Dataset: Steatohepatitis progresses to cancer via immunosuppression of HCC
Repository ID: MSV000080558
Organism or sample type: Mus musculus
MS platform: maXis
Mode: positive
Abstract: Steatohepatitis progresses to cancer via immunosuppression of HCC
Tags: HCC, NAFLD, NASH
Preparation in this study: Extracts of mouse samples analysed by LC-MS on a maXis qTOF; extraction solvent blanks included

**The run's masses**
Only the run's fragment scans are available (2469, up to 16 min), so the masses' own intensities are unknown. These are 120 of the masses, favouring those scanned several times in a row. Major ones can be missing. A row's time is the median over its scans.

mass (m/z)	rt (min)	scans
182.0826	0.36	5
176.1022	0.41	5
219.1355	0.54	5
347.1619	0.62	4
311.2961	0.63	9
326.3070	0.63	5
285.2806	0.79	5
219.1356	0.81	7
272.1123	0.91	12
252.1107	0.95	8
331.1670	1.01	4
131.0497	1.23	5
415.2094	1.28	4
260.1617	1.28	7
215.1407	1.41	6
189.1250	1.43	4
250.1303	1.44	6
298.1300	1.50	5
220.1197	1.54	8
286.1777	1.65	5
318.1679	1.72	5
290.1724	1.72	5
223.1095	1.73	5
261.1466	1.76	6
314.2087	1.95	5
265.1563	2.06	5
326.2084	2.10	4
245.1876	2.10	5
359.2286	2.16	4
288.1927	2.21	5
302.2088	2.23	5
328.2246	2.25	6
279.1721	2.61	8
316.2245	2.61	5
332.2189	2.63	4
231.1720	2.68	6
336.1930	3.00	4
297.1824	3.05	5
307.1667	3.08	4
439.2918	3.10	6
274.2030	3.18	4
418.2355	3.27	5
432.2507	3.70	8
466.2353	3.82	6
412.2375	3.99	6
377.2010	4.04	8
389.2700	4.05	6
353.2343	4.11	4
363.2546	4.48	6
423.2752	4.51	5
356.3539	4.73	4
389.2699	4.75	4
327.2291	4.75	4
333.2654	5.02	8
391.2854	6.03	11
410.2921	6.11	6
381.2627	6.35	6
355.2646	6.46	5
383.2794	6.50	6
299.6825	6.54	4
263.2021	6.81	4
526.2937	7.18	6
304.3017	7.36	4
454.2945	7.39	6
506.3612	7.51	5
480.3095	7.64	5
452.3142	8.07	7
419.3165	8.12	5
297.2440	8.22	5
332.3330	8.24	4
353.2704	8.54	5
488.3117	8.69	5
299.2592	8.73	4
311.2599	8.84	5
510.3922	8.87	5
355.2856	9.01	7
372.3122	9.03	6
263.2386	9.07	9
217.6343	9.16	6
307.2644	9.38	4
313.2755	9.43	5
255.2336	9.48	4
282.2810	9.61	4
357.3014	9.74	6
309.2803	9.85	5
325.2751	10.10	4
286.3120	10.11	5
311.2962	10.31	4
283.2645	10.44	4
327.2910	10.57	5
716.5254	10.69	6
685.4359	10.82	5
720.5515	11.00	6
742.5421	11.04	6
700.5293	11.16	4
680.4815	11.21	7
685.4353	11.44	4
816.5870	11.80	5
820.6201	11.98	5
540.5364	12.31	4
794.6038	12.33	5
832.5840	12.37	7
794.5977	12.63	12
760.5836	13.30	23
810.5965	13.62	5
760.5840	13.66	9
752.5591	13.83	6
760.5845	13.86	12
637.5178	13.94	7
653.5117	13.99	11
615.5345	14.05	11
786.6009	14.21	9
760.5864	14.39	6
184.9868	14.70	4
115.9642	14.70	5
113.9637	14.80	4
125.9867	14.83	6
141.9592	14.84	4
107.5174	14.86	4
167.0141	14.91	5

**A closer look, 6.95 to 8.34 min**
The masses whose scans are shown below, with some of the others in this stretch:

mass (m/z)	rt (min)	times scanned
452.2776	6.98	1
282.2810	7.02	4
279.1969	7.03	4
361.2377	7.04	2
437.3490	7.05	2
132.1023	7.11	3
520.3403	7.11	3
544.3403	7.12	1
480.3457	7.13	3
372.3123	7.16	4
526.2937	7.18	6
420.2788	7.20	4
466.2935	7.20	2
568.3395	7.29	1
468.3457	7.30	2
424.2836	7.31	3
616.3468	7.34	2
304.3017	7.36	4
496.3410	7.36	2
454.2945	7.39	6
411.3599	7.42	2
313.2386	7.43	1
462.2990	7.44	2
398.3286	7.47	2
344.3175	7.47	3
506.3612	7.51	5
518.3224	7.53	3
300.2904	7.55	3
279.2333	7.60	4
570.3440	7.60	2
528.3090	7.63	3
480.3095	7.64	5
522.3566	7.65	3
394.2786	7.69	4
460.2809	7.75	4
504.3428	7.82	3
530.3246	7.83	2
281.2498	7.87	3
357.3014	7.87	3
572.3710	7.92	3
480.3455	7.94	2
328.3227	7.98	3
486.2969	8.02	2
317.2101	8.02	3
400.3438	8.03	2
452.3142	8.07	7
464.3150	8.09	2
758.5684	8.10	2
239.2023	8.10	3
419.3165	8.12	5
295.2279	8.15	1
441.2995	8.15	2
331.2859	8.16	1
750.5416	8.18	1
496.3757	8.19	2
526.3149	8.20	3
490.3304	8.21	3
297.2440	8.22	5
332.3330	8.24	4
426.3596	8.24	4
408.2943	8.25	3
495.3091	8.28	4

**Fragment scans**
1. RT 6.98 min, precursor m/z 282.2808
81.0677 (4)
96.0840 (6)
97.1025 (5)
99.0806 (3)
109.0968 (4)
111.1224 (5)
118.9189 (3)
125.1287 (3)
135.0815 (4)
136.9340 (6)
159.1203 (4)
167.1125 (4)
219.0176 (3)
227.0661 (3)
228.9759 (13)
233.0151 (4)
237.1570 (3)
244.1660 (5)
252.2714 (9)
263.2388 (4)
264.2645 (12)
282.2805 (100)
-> Ion formula C18H36NO+; adduct and structure open. This scan alone may not settle the call.

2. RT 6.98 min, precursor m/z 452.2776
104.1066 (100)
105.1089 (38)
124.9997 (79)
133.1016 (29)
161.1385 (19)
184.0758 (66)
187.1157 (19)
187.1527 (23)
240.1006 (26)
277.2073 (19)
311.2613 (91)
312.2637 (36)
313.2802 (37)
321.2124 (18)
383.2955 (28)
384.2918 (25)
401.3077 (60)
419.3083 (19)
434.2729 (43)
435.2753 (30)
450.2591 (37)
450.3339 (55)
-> Tentative composition C21H43NO7P+. Class: Glycerophospholipids.
Peak assignments: 104.1066 = C5H14NO+; 124.9997 = C2H6O4P+; 133.1016 = C10H13+; 184.0758 = C12H10NO+; 311.2613 = C19H35O3+

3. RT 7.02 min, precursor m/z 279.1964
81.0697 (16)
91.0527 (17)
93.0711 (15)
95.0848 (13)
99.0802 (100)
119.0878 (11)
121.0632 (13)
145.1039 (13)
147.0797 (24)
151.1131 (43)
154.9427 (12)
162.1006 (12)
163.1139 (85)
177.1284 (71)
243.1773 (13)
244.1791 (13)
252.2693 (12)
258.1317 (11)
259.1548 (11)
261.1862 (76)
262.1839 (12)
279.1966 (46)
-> Ion formula C17H27O3+; adduct and structure open.
Peak assignments: 81.0697 = C6H9+; 93.0711 = C7H9+; 95.0848 = C7H11+; 99.0802 = C6H11O+; 147.0797 = C10H11O+; 151.1131 = C10H15O+; 177.1284 = C12H17O+; 243.1773 = C17H23O+ (loss of 2 H2O); 261.1862 = C17H25O2+ (loss of H2O); 279.1966 = C17H27O3+ precursor

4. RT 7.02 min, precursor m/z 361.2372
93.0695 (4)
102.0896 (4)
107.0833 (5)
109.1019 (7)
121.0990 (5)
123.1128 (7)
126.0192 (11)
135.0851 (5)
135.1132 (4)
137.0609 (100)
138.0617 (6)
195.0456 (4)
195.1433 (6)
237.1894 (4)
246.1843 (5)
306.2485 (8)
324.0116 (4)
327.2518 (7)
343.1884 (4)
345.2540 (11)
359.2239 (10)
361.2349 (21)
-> Ion C22H33O4+, likely [M+H]+ of C22H32O4; structure open.
Peak assignments: 93.0695 = C7H9+; 109.1019 = C8H13+; 137.0609 = C8H9O2+; 361.2349 = C22H33O4+ precursor

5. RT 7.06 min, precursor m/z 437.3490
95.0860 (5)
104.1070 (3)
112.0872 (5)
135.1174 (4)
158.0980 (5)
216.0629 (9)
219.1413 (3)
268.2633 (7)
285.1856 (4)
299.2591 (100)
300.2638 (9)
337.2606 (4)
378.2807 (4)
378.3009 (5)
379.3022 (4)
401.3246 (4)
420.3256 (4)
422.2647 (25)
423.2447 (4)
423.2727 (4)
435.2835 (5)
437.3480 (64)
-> Likely the lipid FA 18:2 amide of arginine (C24H44N4O3, [M+H]+).
Peak assignments: 95.0860 = C7H11+; 112.0872 = C5H10N3+; 158.0980 = C11H12N+; 268.2633 = C17H34NO+; 299.2591 = C18H35O3+; 337.2606 = C18H33N4O2+; 378.3009 = C23H40NO3+ (loss of CH5N3); 401.3246 = C24H41N4O+ (loss of 2 H2O); 437.3480 = C24H45N4O3+ precursor

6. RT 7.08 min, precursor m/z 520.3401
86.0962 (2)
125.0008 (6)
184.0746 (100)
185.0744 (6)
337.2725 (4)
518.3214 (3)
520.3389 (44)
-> Likely the lipid LPC 18:2 (C26H50NO7P, [M+H]+).
Peak assignments: 125.0008 = C2H6O4P+; 337.2725 = C21H37O3+; 520.3389 = C26H51NO7P+ precursor

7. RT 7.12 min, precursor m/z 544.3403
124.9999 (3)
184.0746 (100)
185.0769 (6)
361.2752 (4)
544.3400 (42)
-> Tentatively the lipid LPC 20:4 (C28H50NO7P, [M+H]+).
Peak assignments: 361.2752 = C23H37O3+; 544.3400 = C28H51NO7P+ precursor

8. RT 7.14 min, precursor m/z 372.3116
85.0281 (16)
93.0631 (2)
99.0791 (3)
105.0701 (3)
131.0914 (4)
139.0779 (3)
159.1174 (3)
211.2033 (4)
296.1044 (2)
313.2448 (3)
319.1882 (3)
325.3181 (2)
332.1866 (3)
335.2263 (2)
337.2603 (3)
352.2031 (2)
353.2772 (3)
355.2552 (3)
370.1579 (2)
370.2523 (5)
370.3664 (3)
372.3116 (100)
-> Tentative composition C21H42NO4+.

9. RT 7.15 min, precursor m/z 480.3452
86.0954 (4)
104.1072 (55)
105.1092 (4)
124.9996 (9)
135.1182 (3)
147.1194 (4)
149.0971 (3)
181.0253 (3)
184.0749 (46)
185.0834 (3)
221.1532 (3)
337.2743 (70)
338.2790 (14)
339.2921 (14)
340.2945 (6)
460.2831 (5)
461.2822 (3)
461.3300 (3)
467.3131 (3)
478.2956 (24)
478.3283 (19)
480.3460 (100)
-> Likely the lipid LPC O-16:1 (C24H50NO6P, [M+H]+).
Peak assignments: 86.0954 = C5H12N+; 104.1072 = C5H14NO+; 124.9996 = C2H6O4P+; 135.1182 = C10H15+; 149.0971 = C10H13O+; 337.2743 = C21H37O3+; 339.2921 = C21H39O3+; 480.3460 = C24H51NO6P+ precursor

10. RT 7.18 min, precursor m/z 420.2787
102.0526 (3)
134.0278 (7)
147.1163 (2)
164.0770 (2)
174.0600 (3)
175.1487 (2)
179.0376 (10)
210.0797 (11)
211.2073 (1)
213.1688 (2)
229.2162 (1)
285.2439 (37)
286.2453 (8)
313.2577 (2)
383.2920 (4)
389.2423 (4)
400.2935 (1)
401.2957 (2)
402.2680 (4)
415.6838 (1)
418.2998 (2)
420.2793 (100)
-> Ion C21H42NO5S+, likely [M+H]+ of C21H41NO5S; structure open.
Peak assignments: 134.0278 = C4H8NO2S+; 147.1163 = C11H15+; 174.0600 = C7H12NO2S+; 175.1487 = C13H19+; 179.0376 = C6H11O4S+; 210.0797 = C7H16NO4S+; 213.1688 = C13H25S+; 285.2439 = C17H33O3+; 313.2577 = C19H37OS+; 402.2680 = C21H40NO4S+ (loss of H2O); 420.2793 = C21H42NO5S+ precursor
Possible structures for C21H41NO5S [M+H]+ (probability): CCCCCCCCCCCCCC(=O)OCC(O)CSCC(NC)C(=O)O (in silico) (16%); other (84%)

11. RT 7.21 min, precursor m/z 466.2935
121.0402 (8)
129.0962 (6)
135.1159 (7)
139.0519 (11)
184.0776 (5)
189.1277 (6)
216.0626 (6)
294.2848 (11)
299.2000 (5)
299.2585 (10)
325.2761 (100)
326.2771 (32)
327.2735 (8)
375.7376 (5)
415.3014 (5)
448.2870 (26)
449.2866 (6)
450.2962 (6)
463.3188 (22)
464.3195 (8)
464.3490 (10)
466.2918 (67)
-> Ion formula C22H45NO7P+; adduct and structure open. Class: Glycerophospholipids.
Peak assignments: 135.1159 = C10H15+; 139.0519 = C4H12O3P+; 184.0776 = C12H10NO+; 189.1277 = C13H17O+; 216.0626 = C5H15NO6P+; 299.2585 = C18H35O3+; 325.2761 = C20H37O3+; 448.2870 = C22H43NO6P+ (loss of H2O); 466.2918 = C22H45NO7P+ precursor

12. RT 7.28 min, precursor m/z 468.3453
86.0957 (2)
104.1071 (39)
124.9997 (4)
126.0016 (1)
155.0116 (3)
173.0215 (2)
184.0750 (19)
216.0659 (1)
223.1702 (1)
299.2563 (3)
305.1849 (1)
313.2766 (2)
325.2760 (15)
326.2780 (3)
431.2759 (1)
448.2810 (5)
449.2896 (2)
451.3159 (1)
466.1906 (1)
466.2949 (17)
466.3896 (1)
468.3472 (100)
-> Likely the lipid LPC O-15:0 (C23H50NO6P, [M+H]+).
Peak assignments: 86.0957 = C5H12N+; 104.1071 = C5H14NO+; 124.9997 = C2H6O4P+; 173.0215 = C3H10O6P+; 299.2563 = C18H35O3+; 325.2760 = C20H37O3+; 468.3472 = C23H51NO6P+ precursor

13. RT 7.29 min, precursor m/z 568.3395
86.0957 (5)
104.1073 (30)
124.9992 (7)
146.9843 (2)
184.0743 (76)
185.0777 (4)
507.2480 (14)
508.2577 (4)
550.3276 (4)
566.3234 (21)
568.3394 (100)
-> Likely the lipid LPC 22:6 (C30H50NO7P, [M+H]+).
Peak assignments: 86.0957 = C5H12N+; 104.1073 = C5H14NO+; 124.9992 = C2H6O4P+; 550.3276 = C30H49NO6P+ (loss of H2O); 568.3394 = C30H51NO7P+ precursor

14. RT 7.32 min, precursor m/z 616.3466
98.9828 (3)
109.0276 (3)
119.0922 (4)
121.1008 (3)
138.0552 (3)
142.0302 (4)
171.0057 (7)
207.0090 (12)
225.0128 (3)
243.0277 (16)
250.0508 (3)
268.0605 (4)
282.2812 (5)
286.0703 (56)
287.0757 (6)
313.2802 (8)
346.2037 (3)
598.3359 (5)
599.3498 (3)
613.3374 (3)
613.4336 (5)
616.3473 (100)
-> Ion C27H55NO12P+, likely [M+H]+ of C27H54NO12P; structure open.
Peak assignments: 98.9828 = H4O4P+; 109.0276 = C6H5O2+; 121.1008 = C9H13+; 138.0552 = C7H8NO2+; 171.0057 = C3H8O6P+; 250.0508 = C15H8NO3+; 282.2812 = C18H36NO+; 598.3359 = C27H53NO11P+ (loss of H2O); 616.3473 = C27H55NO12P+ precursor

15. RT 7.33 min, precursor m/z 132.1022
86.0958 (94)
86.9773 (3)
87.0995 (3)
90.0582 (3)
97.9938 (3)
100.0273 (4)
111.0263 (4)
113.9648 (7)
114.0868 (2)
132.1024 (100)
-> Ion C6H14NO2+, likely [M+H]+ of C6H13NO2; structure open. Class: Carboxylic acids and derivatives. This scan alone may not settle the call.
Peak assignments: 86.0958 = C5H12N+ (loss of CH2O2); 132.1024 = C6H14NO2+ precursor

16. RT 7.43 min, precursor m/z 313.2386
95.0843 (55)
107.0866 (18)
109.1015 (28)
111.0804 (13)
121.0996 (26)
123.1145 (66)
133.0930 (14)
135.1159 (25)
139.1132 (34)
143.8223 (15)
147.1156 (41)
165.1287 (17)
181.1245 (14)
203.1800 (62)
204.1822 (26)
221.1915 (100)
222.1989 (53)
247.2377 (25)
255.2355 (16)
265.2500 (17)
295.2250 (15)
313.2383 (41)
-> Ion formula C18H33O4+; adduct and structure open.
Peak assignments: 95.0843 = C7H11+; 107.0866 = C8H11+; 109.1015 = C8H13+; 111.0804 = C7H11O+; 135.1159 = C10H15+; 139.1132 = C9H15O+; 147.1156 = C11H15+; 165.1287 = C11H17O+; 181.1245 = C11H17O2+; 203.1800 = C15H23+; 221.1915 = C15H25O+ (loss of C3H8O3); 295.2250 = C18H31O3+ (loss of H2O); 313.2383 = C18H33O4+ precursor

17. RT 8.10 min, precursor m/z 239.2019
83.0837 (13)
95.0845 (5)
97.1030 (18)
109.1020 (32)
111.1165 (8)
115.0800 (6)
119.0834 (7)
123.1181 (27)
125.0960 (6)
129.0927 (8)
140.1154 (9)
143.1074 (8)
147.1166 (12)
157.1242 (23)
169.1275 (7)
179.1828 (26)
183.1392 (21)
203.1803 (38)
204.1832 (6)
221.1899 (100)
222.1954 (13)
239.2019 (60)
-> Ion C15H27O2+, likely [M+H]+ of C15H26O2; structure open.
Peak assignments: 95.0845 = C7H11+; 97.1030 = C7H13+; 109.1020 = C8H13+; 111.1165 = C8H15+; 123.1181 = C9H15+; 125.0960 = C8H13O+; 129.0927 = C7H13O2+; 143.1074 = C8H15O2+ (loss of C7H12); 157.1242 = C9H17O2+ (loss of C6H10); 183.1392 = C11H19O2+ (loss of C4H8); 203.1803 = C15H23+ (loss of 2 H2O); 221.1899 = C15H25O+ (loss of H2O); 239.2019 = C15H27O2+ precursor

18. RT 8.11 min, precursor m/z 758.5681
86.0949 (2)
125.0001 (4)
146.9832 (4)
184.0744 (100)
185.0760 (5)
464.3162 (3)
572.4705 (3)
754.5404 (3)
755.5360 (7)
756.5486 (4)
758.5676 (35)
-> Tentatively the lipid PC 34:2 (C42H80NO8P, [M+H]+).
Peak assignments: 125.0001 = C2H6O4P+; 146.9832 = C4H4O4P+; 758.5676 = C42H81NO8P+ precursor

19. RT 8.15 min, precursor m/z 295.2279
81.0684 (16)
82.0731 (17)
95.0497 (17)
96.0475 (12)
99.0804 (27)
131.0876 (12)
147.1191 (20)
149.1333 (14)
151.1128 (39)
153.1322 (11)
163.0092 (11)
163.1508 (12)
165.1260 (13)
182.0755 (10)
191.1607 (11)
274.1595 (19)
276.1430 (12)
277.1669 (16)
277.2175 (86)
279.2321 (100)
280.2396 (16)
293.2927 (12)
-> Ion formula C18H31O3+; adduct and structure open.

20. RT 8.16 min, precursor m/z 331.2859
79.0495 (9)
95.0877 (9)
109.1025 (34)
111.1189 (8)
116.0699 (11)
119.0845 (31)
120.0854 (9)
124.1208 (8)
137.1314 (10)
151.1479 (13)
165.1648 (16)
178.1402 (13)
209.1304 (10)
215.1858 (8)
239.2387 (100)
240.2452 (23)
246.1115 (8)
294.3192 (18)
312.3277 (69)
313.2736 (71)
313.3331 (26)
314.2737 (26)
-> Ion formula C19H39O4+; adduct and structure open.
Peak assignments: 109.1025 = C8H13+; 119.0845 = C9H11+; 137.1314 = C10H17+; 151.1479 = C11H19+; 165.1648 = C12H21+; 239.2387 = C16H31O+ (loss of C3H8O3); 313.2736 = C19H37O3+ (loss of H2O)

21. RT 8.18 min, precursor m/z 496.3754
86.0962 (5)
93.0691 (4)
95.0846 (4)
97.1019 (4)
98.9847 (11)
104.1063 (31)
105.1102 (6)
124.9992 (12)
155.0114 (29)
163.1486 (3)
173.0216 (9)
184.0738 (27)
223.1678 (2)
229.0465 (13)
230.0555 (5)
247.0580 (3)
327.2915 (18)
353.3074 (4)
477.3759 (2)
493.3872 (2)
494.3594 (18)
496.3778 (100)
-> Tentatively the lipid LPE O-20:0 (C25H54NO6P, [M+H]+).
Peak assignments: 86.0962 = C5H12N+; 93.0691 = C7H9+; 95.0846 = C7H11+; 97.1019 = C7H13+; 98.9847 = H4O4P+; 104.1063 = C5H14NO+; 124.9992 = C2H6O4P+; 155.0114 = C3H8O5P+; 163.1486 = C12H19+; 173.0216 = C3H10O6P+; 184.0738 = C5H15NO4P+; 223.1678 = C14H23O2+; 327.2915 = C20H39O3+; 353.3074 = C22H41O3+; 496.3778 = C25H55NO6P+ precursor

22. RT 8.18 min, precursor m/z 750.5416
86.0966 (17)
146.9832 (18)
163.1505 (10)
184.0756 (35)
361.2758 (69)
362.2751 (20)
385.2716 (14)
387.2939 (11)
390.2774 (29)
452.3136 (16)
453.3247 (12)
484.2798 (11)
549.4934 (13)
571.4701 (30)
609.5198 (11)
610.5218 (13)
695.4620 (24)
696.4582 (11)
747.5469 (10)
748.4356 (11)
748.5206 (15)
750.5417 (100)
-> Tentative composition C43H77NO7P+. Class: Glycerophospholipids.
Peak assignments: 86.0966 = C5H12N+; 146.9832 = C4H4O4P+; 184.0756 = C12H10NO+; 361.2758 = C23H37O3+; 452.3136 = C22H47NO6P+; 484.2798 = C25H43NO6P+; 549.4934 = C35H65O4+; 750.5417 = C43H77NO7P+ precursor

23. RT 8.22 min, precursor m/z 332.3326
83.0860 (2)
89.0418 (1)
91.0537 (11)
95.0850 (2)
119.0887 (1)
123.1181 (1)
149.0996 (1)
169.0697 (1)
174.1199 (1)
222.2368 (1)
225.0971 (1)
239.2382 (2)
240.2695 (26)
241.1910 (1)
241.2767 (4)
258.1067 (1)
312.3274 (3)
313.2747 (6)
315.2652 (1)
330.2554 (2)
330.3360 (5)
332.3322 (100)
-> [M]+ of C23H42N; probably Benzyl-dimethyl-tetradecylammonium, CCCCCCCCCCCCCC[N+](C)(C)Cc1ccccc1 or a near isomer. Class: Benzene and substituted derivatives.
Peak assignments: 83.0860 = C6H11+; 91.0537 = C7H7+; 95.0850 = C7H11+; 123.1181 = C9H15+; 240.2695 = C16H34N+ (loss of C7H8); 332.3322 = C23H42N+ precursor

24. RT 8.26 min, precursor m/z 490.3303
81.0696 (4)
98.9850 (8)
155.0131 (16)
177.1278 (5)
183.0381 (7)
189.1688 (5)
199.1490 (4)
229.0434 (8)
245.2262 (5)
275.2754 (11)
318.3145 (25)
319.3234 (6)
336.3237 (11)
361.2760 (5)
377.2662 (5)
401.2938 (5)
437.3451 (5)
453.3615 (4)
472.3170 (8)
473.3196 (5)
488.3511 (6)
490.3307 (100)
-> Tentatively the lipid LPE O-20:3 (C25H48NO6P, [M+H]+). This scan alone may not settle the call.
Peak assignments: 81.0696 = C6H9+; 98.9850 = H4O4P+; 177.1278 = C12H17O+; 199.1490 = C15H19+; 245.2262 = C18H29+; 275.2754 = C20H35+; 318.3145 = C22H40N+; 336.3237 = C22H42NO+; 361.2760 = C23H37O3+; 472.3170 = C25H47NO5P+ (loss of H2O); 490.3307 = C25H49NO6P+ precursor

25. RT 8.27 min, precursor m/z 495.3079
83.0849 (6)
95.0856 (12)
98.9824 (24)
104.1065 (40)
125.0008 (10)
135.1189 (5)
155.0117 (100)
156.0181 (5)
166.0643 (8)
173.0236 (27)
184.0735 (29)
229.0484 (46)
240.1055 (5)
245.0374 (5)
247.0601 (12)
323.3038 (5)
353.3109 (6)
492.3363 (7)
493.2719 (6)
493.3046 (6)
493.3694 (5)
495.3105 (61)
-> Tentatively the lipid LPG O-18:2 (C24H47O8P, [M+H]+).
Peak assignments: 83.0849 = C6H11+; 95.0856 = C7H11+; 125.0008 = C2H6O4P+

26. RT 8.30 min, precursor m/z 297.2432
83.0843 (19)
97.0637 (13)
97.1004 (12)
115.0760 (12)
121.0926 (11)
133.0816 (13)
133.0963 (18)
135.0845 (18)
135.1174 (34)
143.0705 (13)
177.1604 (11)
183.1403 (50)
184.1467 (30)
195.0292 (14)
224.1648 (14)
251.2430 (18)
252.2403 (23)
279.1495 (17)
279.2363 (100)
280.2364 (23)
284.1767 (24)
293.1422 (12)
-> Tentative composition C18H33O3+. Some main peaks are unassigned, so the spectrum may be mixed.

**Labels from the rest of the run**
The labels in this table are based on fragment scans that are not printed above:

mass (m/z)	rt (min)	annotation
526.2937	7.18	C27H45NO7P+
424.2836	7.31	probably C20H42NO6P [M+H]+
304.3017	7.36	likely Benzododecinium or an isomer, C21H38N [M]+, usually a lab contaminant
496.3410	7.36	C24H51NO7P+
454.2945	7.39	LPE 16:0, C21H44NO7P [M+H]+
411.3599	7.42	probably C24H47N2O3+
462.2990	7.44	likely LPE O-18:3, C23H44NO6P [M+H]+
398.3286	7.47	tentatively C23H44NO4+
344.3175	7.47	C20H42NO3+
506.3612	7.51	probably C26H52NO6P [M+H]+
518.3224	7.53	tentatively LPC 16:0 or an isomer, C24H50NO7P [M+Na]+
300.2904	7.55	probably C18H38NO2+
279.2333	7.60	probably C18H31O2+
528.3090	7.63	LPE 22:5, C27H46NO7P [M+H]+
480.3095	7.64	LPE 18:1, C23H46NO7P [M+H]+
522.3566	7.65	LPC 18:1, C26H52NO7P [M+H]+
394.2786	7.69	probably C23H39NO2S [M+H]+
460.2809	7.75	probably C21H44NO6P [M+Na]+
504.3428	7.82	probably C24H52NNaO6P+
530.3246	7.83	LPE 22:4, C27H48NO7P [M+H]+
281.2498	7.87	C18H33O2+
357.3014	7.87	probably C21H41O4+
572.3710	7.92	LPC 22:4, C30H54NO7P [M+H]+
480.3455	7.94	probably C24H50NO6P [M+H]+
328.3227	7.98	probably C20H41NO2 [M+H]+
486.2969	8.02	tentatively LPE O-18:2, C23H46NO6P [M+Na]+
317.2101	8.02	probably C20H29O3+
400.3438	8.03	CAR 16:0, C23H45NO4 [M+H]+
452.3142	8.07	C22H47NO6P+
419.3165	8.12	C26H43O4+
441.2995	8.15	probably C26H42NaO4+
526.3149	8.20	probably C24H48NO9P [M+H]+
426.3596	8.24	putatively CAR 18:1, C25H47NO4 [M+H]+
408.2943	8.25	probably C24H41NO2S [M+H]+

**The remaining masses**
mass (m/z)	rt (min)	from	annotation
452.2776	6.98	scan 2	tentatively C21H43NO7P+
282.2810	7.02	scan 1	probably C18H36NO+
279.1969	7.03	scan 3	C17H27O3+
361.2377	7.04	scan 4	probably C22H32O4 [M+H]+
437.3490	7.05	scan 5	likely FA 18:2 amide of arginine, C24H44N4O3 [M+H]+
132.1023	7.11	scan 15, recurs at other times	probably C6H13NO2 [M+H]+ (perhaps background, or a peak's tail)
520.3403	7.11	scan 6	likely LPC 18:2, C26H50NO7P [M+H]+
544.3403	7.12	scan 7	tentatively LPC 20:4, C28H50NO7P [M+H]+
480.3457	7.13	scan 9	likely LPC O-16:1, C24H50NO6P [M+H]+
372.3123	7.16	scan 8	tentatively C21H42NO4+
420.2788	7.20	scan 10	probably C21H41NO5S [M+H]+
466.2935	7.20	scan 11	C22H45NO7P+
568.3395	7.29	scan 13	likely LPC 22:6, C30H50NO7P [M+H]+
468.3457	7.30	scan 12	likely LPC O-15:0, C23H50NO6P [M+H]+
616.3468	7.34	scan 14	probably C27H54NO12P [M+H]+
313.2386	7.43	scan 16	C18H33O4+
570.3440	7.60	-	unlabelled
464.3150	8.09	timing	probably [M+H]+ of the molecule that gives 486.2969 (tentatively LPE O-18:2)
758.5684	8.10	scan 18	tentatively PC 34:2, C42H80NO8P [M+H]+
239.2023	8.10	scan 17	probably C15H26O2 [M+H]+
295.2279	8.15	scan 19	probably C18H31O3+
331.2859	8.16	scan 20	C19H39O4+
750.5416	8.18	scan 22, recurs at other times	tentatively C43H77NO7P+ (perhaps background, or a peak's tail)
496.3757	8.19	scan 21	tentatively LPE O-20:0, C25H54NO6P [M+H]+
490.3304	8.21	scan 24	tentatively LPE O-20:3, C25H48NO6P [M+H]+
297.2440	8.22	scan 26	tentatively C18H33O3+ (the spectrum may be mixed)
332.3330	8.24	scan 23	likely Benzyl-dimethyl-tetradecylammonium or an isomer, C23H42N [M]+, usually a lab contaminant
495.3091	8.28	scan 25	tentatively LPG O-18:2, C24H47O8P [M+H]+

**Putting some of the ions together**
- At 8.02 min, 2 masses probably come from one molecule, tentatively LPE O-18:2 (C23H46NO6P): 486.2969 [M+Na]+ and 464.3150 [M+H]+.